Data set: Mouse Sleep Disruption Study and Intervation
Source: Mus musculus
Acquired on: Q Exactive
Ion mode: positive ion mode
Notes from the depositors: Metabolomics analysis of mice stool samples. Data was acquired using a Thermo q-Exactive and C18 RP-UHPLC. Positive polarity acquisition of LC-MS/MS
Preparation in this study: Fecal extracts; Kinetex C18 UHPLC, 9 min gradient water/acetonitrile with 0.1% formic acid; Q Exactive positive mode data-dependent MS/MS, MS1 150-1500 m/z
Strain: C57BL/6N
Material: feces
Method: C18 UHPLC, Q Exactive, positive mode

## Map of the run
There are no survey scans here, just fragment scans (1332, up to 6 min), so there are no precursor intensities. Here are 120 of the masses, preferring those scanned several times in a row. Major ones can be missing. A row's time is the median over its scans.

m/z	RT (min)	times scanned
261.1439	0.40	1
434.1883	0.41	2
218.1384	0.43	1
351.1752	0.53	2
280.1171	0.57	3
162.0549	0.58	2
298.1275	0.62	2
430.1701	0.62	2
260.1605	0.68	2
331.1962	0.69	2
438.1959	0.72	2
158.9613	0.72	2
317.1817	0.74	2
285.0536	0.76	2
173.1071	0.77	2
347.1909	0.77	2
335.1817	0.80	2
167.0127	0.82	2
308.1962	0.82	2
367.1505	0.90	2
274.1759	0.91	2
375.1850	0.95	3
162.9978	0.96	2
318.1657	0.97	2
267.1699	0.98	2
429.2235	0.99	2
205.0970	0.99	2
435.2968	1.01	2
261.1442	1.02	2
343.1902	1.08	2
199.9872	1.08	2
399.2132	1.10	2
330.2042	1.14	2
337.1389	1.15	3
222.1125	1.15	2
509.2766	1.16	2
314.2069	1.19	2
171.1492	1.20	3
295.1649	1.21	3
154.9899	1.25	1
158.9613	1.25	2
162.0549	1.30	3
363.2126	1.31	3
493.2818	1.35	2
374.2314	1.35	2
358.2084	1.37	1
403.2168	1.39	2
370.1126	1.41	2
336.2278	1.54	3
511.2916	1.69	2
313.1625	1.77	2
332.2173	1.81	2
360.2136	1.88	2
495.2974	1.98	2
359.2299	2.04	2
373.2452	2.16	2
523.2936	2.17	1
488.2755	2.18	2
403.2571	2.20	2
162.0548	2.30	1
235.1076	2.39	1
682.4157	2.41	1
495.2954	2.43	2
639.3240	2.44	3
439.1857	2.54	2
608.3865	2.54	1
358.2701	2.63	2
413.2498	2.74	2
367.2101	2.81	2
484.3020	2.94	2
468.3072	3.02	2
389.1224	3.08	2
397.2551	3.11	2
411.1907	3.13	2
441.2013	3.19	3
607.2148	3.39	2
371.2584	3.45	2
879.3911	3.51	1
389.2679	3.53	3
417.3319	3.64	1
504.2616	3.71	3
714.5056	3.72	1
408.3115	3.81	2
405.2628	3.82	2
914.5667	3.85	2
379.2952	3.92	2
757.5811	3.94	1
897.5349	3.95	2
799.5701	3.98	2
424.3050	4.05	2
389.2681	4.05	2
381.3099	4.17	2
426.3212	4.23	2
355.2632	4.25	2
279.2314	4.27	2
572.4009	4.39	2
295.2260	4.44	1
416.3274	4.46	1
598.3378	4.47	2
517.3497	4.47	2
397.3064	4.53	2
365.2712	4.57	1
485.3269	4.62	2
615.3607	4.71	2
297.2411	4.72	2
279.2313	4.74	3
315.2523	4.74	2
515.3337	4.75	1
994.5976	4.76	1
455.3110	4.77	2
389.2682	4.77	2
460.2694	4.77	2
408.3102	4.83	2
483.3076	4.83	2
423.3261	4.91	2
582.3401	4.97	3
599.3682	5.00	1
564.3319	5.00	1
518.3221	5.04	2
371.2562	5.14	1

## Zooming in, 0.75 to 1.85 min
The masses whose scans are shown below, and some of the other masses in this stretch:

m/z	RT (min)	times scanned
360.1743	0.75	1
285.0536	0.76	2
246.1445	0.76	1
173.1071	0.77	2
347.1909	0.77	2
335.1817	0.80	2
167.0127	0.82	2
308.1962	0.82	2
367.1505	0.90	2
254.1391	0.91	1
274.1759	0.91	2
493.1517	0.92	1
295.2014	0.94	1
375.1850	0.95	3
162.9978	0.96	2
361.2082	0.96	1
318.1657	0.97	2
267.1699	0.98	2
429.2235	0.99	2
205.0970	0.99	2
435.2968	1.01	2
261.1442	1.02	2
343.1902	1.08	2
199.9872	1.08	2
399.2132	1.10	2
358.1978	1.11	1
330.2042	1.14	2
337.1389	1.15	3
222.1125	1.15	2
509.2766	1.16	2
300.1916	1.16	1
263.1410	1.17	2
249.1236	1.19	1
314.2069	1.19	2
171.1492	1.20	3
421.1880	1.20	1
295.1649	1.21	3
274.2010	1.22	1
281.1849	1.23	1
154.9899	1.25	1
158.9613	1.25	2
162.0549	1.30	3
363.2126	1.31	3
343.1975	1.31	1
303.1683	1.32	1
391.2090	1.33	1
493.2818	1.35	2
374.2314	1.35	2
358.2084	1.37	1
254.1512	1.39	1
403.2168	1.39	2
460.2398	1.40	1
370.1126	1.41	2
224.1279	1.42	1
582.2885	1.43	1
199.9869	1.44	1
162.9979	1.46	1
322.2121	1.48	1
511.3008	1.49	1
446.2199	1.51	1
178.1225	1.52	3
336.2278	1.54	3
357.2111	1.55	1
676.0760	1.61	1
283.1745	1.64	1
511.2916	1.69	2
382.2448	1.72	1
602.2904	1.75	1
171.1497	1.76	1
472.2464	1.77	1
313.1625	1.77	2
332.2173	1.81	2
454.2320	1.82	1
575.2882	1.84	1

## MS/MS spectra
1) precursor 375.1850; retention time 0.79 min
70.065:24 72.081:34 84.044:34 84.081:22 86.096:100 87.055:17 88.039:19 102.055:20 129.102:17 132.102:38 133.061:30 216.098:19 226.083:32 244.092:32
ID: [M+H]+ of C15H26N4O7; a weak lead is Asn-Glu-Ile, CCC(C)C(NC(=O)C(CCC(=O)O)NC(=O)C(N)CC(N)=O)C(=O)O or something close to it. Estimated probability 0.52.
Peak assignments: 70.065 C4H8N+; 72.081 C4H10N+; 84.044 C4H6NO+; 84.081 C5H10N+; 86.096 C5H12N+; 87.055 C3H7N2O+; 88.039 C3H6NO2+; 102.055 C4H8NO2+; 129.102 C6H13N2O+; 132.102 C6H14NO2+; 133.061 C4H9N2O3+; 216.098 C8H14N3O4+; 226.083 C9H12N3O4+; 244.092 C9H14N3O5+
Ranked candidates for C15H26N4O7 [M+H]+: Asn-Glu-Ile, CCC(C)C(NC(=O)C(CCC(=O)O)NC(=O)C(N)CC(N)=O)C(=O)O, p=34%; Asn-Glu-Leu, CC(C)CC(NC(=O)C(CCC(=O)O)NC(=O)C(N)CC(N)=O)C(=O)O, p=3%; none of these, p=63%

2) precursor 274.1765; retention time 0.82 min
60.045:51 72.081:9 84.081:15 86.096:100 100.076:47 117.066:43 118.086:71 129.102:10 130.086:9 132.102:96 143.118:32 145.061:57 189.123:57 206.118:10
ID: Ion C12H24N3O4+, likely [M+H]+ of C12H23N3O4; structure open. This scan alone may not settle the call. Estimated probability 0.72.
Peak assignments: 60.045 C2H6NO+; 72.081 C4H10N+; 84.081 C5H10N+; 86.096 C5H12N+; 100.076 C5H10NO+; 117.066 C4H9N2O2+; 118.086 C5H12NO2+; 129.102 C6H13N2O+; 130.086 C6H12NO2+; 132.102 C6H14NO2+; 143.118 C7H15N2O+; 145.061 C5H9N2O3+; 189.123 C8H17N2O3+

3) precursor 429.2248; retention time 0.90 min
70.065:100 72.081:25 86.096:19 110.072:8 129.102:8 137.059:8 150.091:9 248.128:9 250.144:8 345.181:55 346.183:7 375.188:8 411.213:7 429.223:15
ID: Best ion formula, uncertain: C20H33N2O8+. This scan alone may not settle the call. Estimated probability 0.71.
Peak assignments: 70.065 C4H8N+; 72.081 C4H10N+; 86.096 C5H12N+; 129.102 C6H13N2O+; 137.059 C8H9O2+; 150.091 C9H12NO+; 248.128 C14H18NO3+; 250.144 C14H20NO3+; 345.181 C19H25N2O4+; 411.213 C20H31N2O7+; 429.223 C20H33N2O8+ (precursor)
Ranked candidates for C20H32N2O8 [M+H]+: COc1cc(CCC(=O)NCCCCNCC(=O)C(O)C(O)C(O)CO)ccc1O (in silico), p=14%; none of these, p=86%

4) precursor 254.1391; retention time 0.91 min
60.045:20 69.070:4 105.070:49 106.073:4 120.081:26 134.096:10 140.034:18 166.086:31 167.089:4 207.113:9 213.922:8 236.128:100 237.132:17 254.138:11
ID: Ion C13H20NO4+, likely [M+H]+ of C13H19NO4; structure open. Estimated probability 0.95.
Peak assignments: 60.045 C2H6NO+; 69.070 C5H9+; 105.070 C8H9+; 120.081 C8H10N+; 134.096 C9H12N+; 140.034 C6H6NO3+; 166.086 C9H12NO2+; 236.128 C13H18NO3+; 254.138 C13H20NO4+ (precursor)

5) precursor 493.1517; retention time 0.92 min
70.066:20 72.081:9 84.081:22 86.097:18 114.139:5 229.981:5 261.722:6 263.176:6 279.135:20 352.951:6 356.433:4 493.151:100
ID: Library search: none. No confident formula. Low-mass fragments fit 86.097 C5H12N+, 84.081 C5H10N+, 72.081 C4H10N+, 70.066 C4H8N+. Often a marker: 86.097 (leucine or isoleucine immonium), 84.081 (lysine or pipecolate immonium), 70.066 (proline immonium); isomers are possible.

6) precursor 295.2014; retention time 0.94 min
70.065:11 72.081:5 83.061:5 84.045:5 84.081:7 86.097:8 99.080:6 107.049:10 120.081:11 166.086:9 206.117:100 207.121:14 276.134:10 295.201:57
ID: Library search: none. Ranked ion formulas (unconfirmed): C16H27N2O3+ 0.86. The first would be C16H26N2O3 as [M+H]+. Under C16H27N2O3+: assigned product ions: 206.117 C12H16NO2+, 166.086 C9H12NO2+, 120.081 C8H10N+, 107.049 C7H7O+, 99.080 C6H11O+, 86.097 C5H12N+, 84.081 C5H10N+, 84.045 C4H6NO+, 83.061 C4H7N2+, 72.081 C4H10N+, 70.065 C4H8N+.

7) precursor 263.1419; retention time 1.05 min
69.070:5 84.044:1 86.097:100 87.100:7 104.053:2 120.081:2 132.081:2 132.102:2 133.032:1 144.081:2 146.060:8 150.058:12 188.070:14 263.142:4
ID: Neutral formula C11H22N2O3S ([M+H]+); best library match H-Ile-Met-OH, SMILES CCC(C)C(N)C(=O)NC(CCSC)C(=O)O. Ambiguous: Leu-met (CSCCC(NC(=O)C(N)CC(C)C)C(=O)O) fits too.
Peak assignments: 69.070 C5H9+; 86.097 C5H12N+; 104.053 C4H10NS+; 133.032 C5H9O2S+; 150.058 C5H12NO2S+; 263.142 C11H23N2O3S+ (precursor)

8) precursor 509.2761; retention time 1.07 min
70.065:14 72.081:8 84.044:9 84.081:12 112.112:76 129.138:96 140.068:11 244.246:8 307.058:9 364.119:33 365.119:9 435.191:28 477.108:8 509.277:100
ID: Ion C28H37N4O5+, likely [M+H]+ of C28H36N4O5; structure open. Estimated probability 0.94.
Peak assignments: 70.065 C4H8N+; 72.081 C4H10N+; 84.044 C4H6NO+; 84.081 C5H10N+; 112.112 C7H14N+; 129.138 C7H17N2+; 364.119 C21H18NO5+; 435.191 C25H27N2O5+; 509.277 C28H37N4O5+ (precursor)

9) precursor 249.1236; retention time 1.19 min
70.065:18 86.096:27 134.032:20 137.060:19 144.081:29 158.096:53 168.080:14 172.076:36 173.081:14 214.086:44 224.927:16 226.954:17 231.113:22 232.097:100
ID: Composition C13H17N2O3+; not identified further. Estimated probability 0.94.
Peak assignments: 70.065 C4H8N+; 86.096 C5H12N+; 137.060 C8H9O2+; 144.081 C10H10N+; 158.096 C11H12N+; 168.080 C12H10N+; 172.076 C11H10NO+; 214.086 C13H12NO2+; 231.113 C13H15N2O2+; 232.097 C13H14NO3+
Ranked candidates for C13H16N2O3 [M+H]+: 2-amino-3-[2-(2-hydroxyethyl)-1H-indol-3-yl]propanoic acid, NC(Cc1c(CCO)[nH]c2ccccc12)C(=O)O, p=20%; none of these, p=80%

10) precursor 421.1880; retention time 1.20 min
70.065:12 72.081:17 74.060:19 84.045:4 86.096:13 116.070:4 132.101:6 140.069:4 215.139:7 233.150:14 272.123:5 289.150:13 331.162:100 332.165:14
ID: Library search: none. No confident formula. Low-mass fragments fit 86.096 C5H12N+, 74.060 C3H8NO+, 72.081 C4H10N+, 70.065 C4H8N+.

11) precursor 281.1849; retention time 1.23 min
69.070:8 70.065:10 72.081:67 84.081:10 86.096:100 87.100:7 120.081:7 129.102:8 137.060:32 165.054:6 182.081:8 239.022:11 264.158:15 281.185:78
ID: Ion C15H25N2O3+, likely [M+H]+ of C15H24N2O3; structure open. Estimated probability 0.92.
Peak assignments: 69.070 C5H9+; 70.065 C4H8N+; 72.081 C4H10N+; 84.081 C5H10N+; 86.096 C5H12N+; 120.081 C8H10N+; 129.102 C6H13N2O+; 137.060 C8H9O2+; 165.054 C9H9O3+; 182.081 C9H12NO3+; 264.158 C15H22NO3+; 281.185 C15H25N2O3+ (precursor)
Ranked candidates for C15H24N2O3 [M+H]+: COc1cc(CCC(=O)NCCCCCN)ccc1O (in silico), p=19%; none of these, p=81%

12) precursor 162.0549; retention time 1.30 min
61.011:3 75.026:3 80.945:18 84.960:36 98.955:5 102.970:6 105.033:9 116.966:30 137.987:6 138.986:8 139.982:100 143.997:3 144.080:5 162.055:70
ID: Best ion formula, uncertain: C9H8NO2+. Possibly formed in the source. Some main peaks are unassigned, so the spectrum may be mixed.

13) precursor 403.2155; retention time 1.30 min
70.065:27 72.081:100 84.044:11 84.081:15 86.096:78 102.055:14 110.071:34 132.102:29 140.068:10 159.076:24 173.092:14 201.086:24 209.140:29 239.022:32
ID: Ion C17H31N4O7+, likely [M+H]+ of C17H30N4O7; structure open. This scan alone may not settle the call. Estimated probability 0.71.
Peak assignments: 70.065 C4H8N+; 72.081 C4H10N+; 84.044 C4H6NO+; 84.081 C5H10N+; 86.096 C5H12N+; 102.055 C4H8NO2+; 110.071 C5H8N3+; 132.102 C6H14NO2+; 140.068 C5H8N4O+•; 159.076 C6H11N2O3+; 173.092 C7H13N2O3+; 201.086 C8H13N2O4+

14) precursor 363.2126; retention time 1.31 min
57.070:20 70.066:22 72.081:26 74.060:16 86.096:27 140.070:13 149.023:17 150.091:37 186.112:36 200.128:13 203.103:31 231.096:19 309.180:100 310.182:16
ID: Ion C16H31N2O7+, likely [M+H]+ of C16H30N2O7; structure open. Estimated probability 0.73.
Peak assignments: 57.070 C4H9+; 70.066 C4H8N+; 72.081 C4H10N+; 74.060 C3H8NO+; 86.096 C5H12N+; 140.070 C7H10NO2+; 149.023 C8H5O3+; 150.091 C9H12NO+; 186.112 C9H16NO3+; 200.128 C10H18NO3+; 203.103 C8H15N2O4+; 231.096 C9H15N2O5+; 309.180 C16H25N2O4+

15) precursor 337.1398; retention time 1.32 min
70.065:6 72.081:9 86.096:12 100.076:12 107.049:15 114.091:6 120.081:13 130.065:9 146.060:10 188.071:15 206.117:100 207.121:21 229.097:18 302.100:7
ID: Best ion formula, uncertain: C16H21N2O6+. This scan alone may not settle the call. Estimated probability 0.51.
Peak assignments: 70.065 C4H8N+; 72.081 C4H10N+; 86.096 C5H12N+; 100.076 C5H10NO+; 107.049 C7H7O+; 114.091 C6H12NO+; 120.081 C8H10N+; 130.065 C9H8N+; 146.060 C9H8NO+; 188.071 C11H10NO2+; 206.117 C12H16NO2+; 229.097 C13H13N2O2+

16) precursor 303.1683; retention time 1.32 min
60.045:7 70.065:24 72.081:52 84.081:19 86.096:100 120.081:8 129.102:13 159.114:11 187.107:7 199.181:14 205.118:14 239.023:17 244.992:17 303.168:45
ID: Ion C15H24N2NaO3+, likely [M+Na]+ of C15H24N2O3; structure open. This ion alone may not settle the call. Estimated probability 0.83.
Peak assignments: 60.045 C2H6NO+; 70.065 C4H8N+; 72.081 C4H10N+; 84.081 C5H10N+; 86.096 C5H12N+; 120.081 C8H10N+; 129.102 C6H13N2O+; 187.107 C8H15N2O3+; 199.181 C11H23N2O+; 205.118 C11H18NaO2+; 303.168 C15H24N2NaO3+ (precursor)

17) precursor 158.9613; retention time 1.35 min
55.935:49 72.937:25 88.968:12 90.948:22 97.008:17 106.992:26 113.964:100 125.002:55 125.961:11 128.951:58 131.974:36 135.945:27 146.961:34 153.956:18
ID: Reads as salt cluster ion. Estimated probability 0.80.

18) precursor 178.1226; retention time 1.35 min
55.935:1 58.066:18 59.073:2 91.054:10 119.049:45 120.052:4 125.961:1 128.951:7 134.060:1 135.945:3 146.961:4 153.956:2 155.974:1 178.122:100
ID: [M]+ of C11H16NO, probably trimethyl(phenacyl)azanium, C[N+](C)(C)CC(=O)c1ccccc1. Estimated probability 0.76.
Peak assignments: 58.066 C3H8N+ dimethyliminium; 91.054 C7H7+; 119.049 C8H7O+ from *CC(=O)c1ccccc1; 178.122 C11H16NO+ (precursor)
Ranked candidates for C11H16NO [M]+: trimethyl(phenacyl)azanium, C[N+](C)(C)CC(=O)c1ccccc1, p=76%; none of these, p=24%

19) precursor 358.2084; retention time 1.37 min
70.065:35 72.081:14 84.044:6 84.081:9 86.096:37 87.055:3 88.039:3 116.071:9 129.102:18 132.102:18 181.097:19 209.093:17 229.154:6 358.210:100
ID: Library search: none. Ranked ion formulas (unconfirmed): C15H28N5O5+ 0.13. Low-mass fragments fit 116.071 C5H10NO2+, 88.039 C3H6NO2+, 87.055 C3H7N2O+, 86.096 C5H12N+, 84.081 C5H10N+, 84.044 C4H6NO+, 72.081 C4H10N+, 70.065 C4H8N+. Often a marker: 86.096 (leucine or isoleucine immonium), 84.081 (lysine or pipecolate immonium), 84.044 (glutamate or glutamine fragment); isomers are possible.

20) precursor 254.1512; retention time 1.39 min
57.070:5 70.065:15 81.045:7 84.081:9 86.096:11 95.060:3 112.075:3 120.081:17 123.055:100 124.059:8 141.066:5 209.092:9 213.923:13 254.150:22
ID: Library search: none. No confident formula. Low-mass fragments fit 141.066 C6H9N2O2+, 120.081 C8H10N+, 86.096 C5H12N+, 84.081 C5H10N+, 81.045 C4H5N2+, 70.065 C4H8N+, 57.070 C4H9+. Often a marker: 120.081 (phenylalanine immonium); isomers are possible.

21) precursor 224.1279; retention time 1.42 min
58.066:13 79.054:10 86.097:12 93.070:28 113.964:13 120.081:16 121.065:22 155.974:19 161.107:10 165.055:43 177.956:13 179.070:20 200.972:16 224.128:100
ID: Best ion formula, uncertain: C12H18NO3+. Estimated probability 0.83.
Peak assignments: 58.066 C3H8N+; 79.054 C6H7+; 86.097 C5H12N+; 93.070 C7H9+; 120.081 C8H10N+; 121.065 C8H9O+; 165.055 C9H9O3+; 179.070 C10H11O3+; 224.128 C12H18NO3+ (precursor)

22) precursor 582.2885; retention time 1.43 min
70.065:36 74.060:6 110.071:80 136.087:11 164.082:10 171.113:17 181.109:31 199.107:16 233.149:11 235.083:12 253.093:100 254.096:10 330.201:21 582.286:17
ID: Ion C25H40N7O9+, likely [M+H]+ of C25H39N7O9; structure open. Estimated probability 0.97. Class: Polypeptides.
Peak assignments: 70.065 C4H8N+; 74.060 C3H8NO+; 110.071 C5H8N3+; 136.087 C7H10N3+; 164.082 C8H10N3O+; 171.113 C8H15N2O2+; 181.109 C8H13N4O+; 199.107 C9H15N2O3+; 233.149 C10H21N2O4+; 235.083 C10H11N4O3+; 330.201 C15H28N3O5+; 582.286 C25H40N7O9+ (precursor)

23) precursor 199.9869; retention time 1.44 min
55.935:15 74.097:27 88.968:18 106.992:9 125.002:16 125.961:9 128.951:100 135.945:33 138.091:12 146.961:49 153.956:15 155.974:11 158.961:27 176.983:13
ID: Reads as inorganic or metal-containing ion. Estimated probability 0.80.

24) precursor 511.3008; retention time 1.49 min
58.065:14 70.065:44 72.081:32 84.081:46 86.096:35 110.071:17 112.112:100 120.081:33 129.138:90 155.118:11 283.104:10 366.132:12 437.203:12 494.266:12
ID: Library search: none. Ranked ion formulas (unconfirmed): C26H43N2O8+ 0.27. Low-mass fragments fit 155.118 C8H15N2O+, 129.138 C7H17N2+, 120.081 C8H10N+, 112.112 C7H14N+, 86.096 C5H12N+, 84.081 C5H10N+, 72.081 C4H10N+, 70.065 C4H8N+, 58.065 C3H8N+. Often a marker: 120.081 (phenylalanine immonium), 86.096 (leucine or isoleucine immonium), 84.081 (lysine or pipecolate immonium); isomers are possible.

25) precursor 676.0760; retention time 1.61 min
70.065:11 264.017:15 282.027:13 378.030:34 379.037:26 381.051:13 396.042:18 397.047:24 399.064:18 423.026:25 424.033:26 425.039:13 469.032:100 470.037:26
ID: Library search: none. No confident formula. Low-mass fragments fit 70.065 C4H8N+.

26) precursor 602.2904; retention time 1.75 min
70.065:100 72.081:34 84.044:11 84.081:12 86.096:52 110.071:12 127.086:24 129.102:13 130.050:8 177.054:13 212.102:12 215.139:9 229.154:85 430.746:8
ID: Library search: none. No confident formula. Low-mass fragments fit 130.050 C5H8NO3+, 86.096 C5H12N+, 84.081 C5H10N+, 84.044 C4H6NO+, 72.081 C4H10N+, 70.065 C4H8N+. Often a marker: 86.096 (leucine or isoleucine immonium), 70.065 (proline immonium); isomers are possible.

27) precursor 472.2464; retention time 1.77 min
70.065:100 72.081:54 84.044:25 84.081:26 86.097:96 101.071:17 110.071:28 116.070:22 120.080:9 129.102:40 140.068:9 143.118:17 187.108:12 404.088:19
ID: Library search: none. No confident formula. Low-mass fragments fit 120.080 C8H10N+, 116.070 C5H10NO2+, 101.071 C4H9N2O+, 86.097 C5H12N+, 84.081 C5H10N+, 84.044 C4H6NO+, 72.081 C4H10N+, 70.065 C4H8N+. Often a marker: 86.097 (leucine or isoleucine immonium), 84.081 (lysine or pipecolate immonium), 84.044 (glutamate or glutamine fragment); isomers are possible.

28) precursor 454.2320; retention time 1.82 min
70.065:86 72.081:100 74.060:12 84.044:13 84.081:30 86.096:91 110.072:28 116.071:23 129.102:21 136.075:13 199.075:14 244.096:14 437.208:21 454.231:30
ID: Best formula C25H31N3O5 as [M+H]+; not identified further.
Peak assignments: 70.065 C4H8N+; 72.081 C4H10N+; 74.060 C3H8NO+; 84.044 C4H6NO+; 84.081 C5H10N+; 86.096 C5H12N+; 110.072 C5H8N3+; 116.071 C5H10NO2+; 129.102 C6H13N2O+; 136.075 C8H10NO+; 199.075 C13H11O2+; 244.096 C14H14NO3+; 437.208 C25H29N2O5+; 454.231 C25H32N3O5+ (precursor)

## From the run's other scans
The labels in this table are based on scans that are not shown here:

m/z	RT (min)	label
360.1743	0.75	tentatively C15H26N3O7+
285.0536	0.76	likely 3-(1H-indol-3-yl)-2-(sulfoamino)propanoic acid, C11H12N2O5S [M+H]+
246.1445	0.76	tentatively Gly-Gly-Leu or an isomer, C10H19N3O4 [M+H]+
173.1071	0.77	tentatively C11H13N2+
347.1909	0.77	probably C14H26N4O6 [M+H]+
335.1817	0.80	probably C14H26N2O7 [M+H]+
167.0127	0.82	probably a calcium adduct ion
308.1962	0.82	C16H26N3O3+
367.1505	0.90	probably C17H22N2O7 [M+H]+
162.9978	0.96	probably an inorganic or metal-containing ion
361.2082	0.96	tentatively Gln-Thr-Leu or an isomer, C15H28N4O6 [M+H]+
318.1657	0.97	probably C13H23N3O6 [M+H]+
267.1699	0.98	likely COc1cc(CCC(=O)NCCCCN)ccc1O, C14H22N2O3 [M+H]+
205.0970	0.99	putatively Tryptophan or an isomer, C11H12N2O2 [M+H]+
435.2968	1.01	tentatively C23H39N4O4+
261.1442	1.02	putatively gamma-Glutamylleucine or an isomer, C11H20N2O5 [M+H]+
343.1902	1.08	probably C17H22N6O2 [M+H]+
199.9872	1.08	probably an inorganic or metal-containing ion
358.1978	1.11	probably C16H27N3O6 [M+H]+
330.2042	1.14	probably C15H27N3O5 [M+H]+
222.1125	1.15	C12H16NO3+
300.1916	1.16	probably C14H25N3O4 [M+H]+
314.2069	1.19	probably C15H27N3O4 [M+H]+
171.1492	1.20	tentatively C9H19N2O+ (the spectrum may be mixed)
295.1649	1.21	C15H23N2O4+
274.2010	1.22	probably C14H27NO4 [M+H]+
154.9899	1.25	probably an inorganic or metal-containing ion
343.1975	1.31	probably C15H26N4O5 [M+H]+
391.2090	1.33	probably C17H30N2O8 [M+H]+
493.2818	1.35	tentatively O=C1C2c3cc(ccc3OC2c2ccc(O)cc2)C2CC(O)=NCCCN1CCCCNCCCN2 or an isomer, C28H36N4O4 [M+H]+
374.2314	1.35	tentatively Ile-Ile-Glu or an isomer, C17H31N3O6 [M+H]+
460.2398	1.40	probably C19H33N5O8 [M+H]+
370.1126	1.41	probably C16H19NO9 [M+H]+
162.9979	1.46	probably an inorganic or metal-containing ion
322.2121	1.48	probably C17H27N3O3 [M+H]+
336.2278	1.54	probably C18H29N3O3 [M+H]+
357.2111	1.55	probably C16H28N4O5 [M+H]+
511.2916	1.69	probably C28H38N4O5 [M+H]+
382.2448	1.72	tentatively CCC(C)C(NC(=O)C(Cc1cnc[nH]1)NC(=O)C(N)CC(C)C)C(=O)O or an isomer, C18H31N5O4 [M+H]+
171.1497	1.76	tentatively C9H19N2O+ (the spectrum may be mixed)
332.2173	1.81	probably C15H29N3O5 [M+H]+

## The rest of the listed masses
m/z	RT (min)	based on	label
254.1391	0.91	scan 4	probably C13H19NO4 [M+H]+
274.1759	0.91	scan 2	probably C12H23N3O4 [M+H]+
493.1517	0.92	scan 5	unknown
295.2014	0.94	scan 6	unknown
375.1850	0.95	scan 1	tentatively Asn-Glu-Ile or an isomer, C15H26N4O7 [M+H]+
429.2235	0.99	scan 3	tentatively C20H33N2O8+
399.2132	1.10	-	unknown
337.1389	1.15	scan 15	tentatively C16H21N2O6+
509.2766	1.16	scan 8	probably C28H36N4O5 [M+H]+
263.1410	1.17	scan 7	putatively H-Ile-Met-OH or an isomer, C11H22N2O3S [M+H]+
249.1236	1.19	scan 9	C13H17N2O3+
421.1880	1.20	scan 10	unknown
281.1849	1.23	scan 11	probably C15H24N2O3 [M+H]+
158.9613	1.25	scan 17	probably a salt cluster ion
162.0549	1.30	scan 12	tentatively C9H8NO2+ (the spectrum may be mixed)
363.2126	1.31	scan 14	probably C16H30N2O7 [M+H]+
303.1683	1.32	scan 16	probably C15H24N2O3 [M+Na]+
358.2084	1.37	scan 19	unknown
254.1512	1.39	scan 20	unknown
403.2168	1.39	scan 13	probably C17H30N4O7 [M+H]+
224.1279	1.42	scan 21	tentatively C12H18NO3+
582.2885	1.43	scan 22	probably C25H39N7O9 [M+H]+
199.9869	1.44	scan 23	probably an inorganic or metal-containing ion
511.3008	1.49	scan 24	unknown
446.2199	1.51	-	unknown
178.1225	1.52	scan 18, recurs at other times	likely trimethyl(phenacyl)azanium, C11H16NO [M]+ (perhaps background, or a peak's tail)
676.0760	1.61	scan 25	unknown
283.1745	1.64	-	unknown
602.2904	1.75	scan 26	unknown
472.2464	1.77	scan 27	unknown
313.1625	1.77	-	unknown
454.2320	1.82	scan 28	probably C25H31N3O5 [M+H]+
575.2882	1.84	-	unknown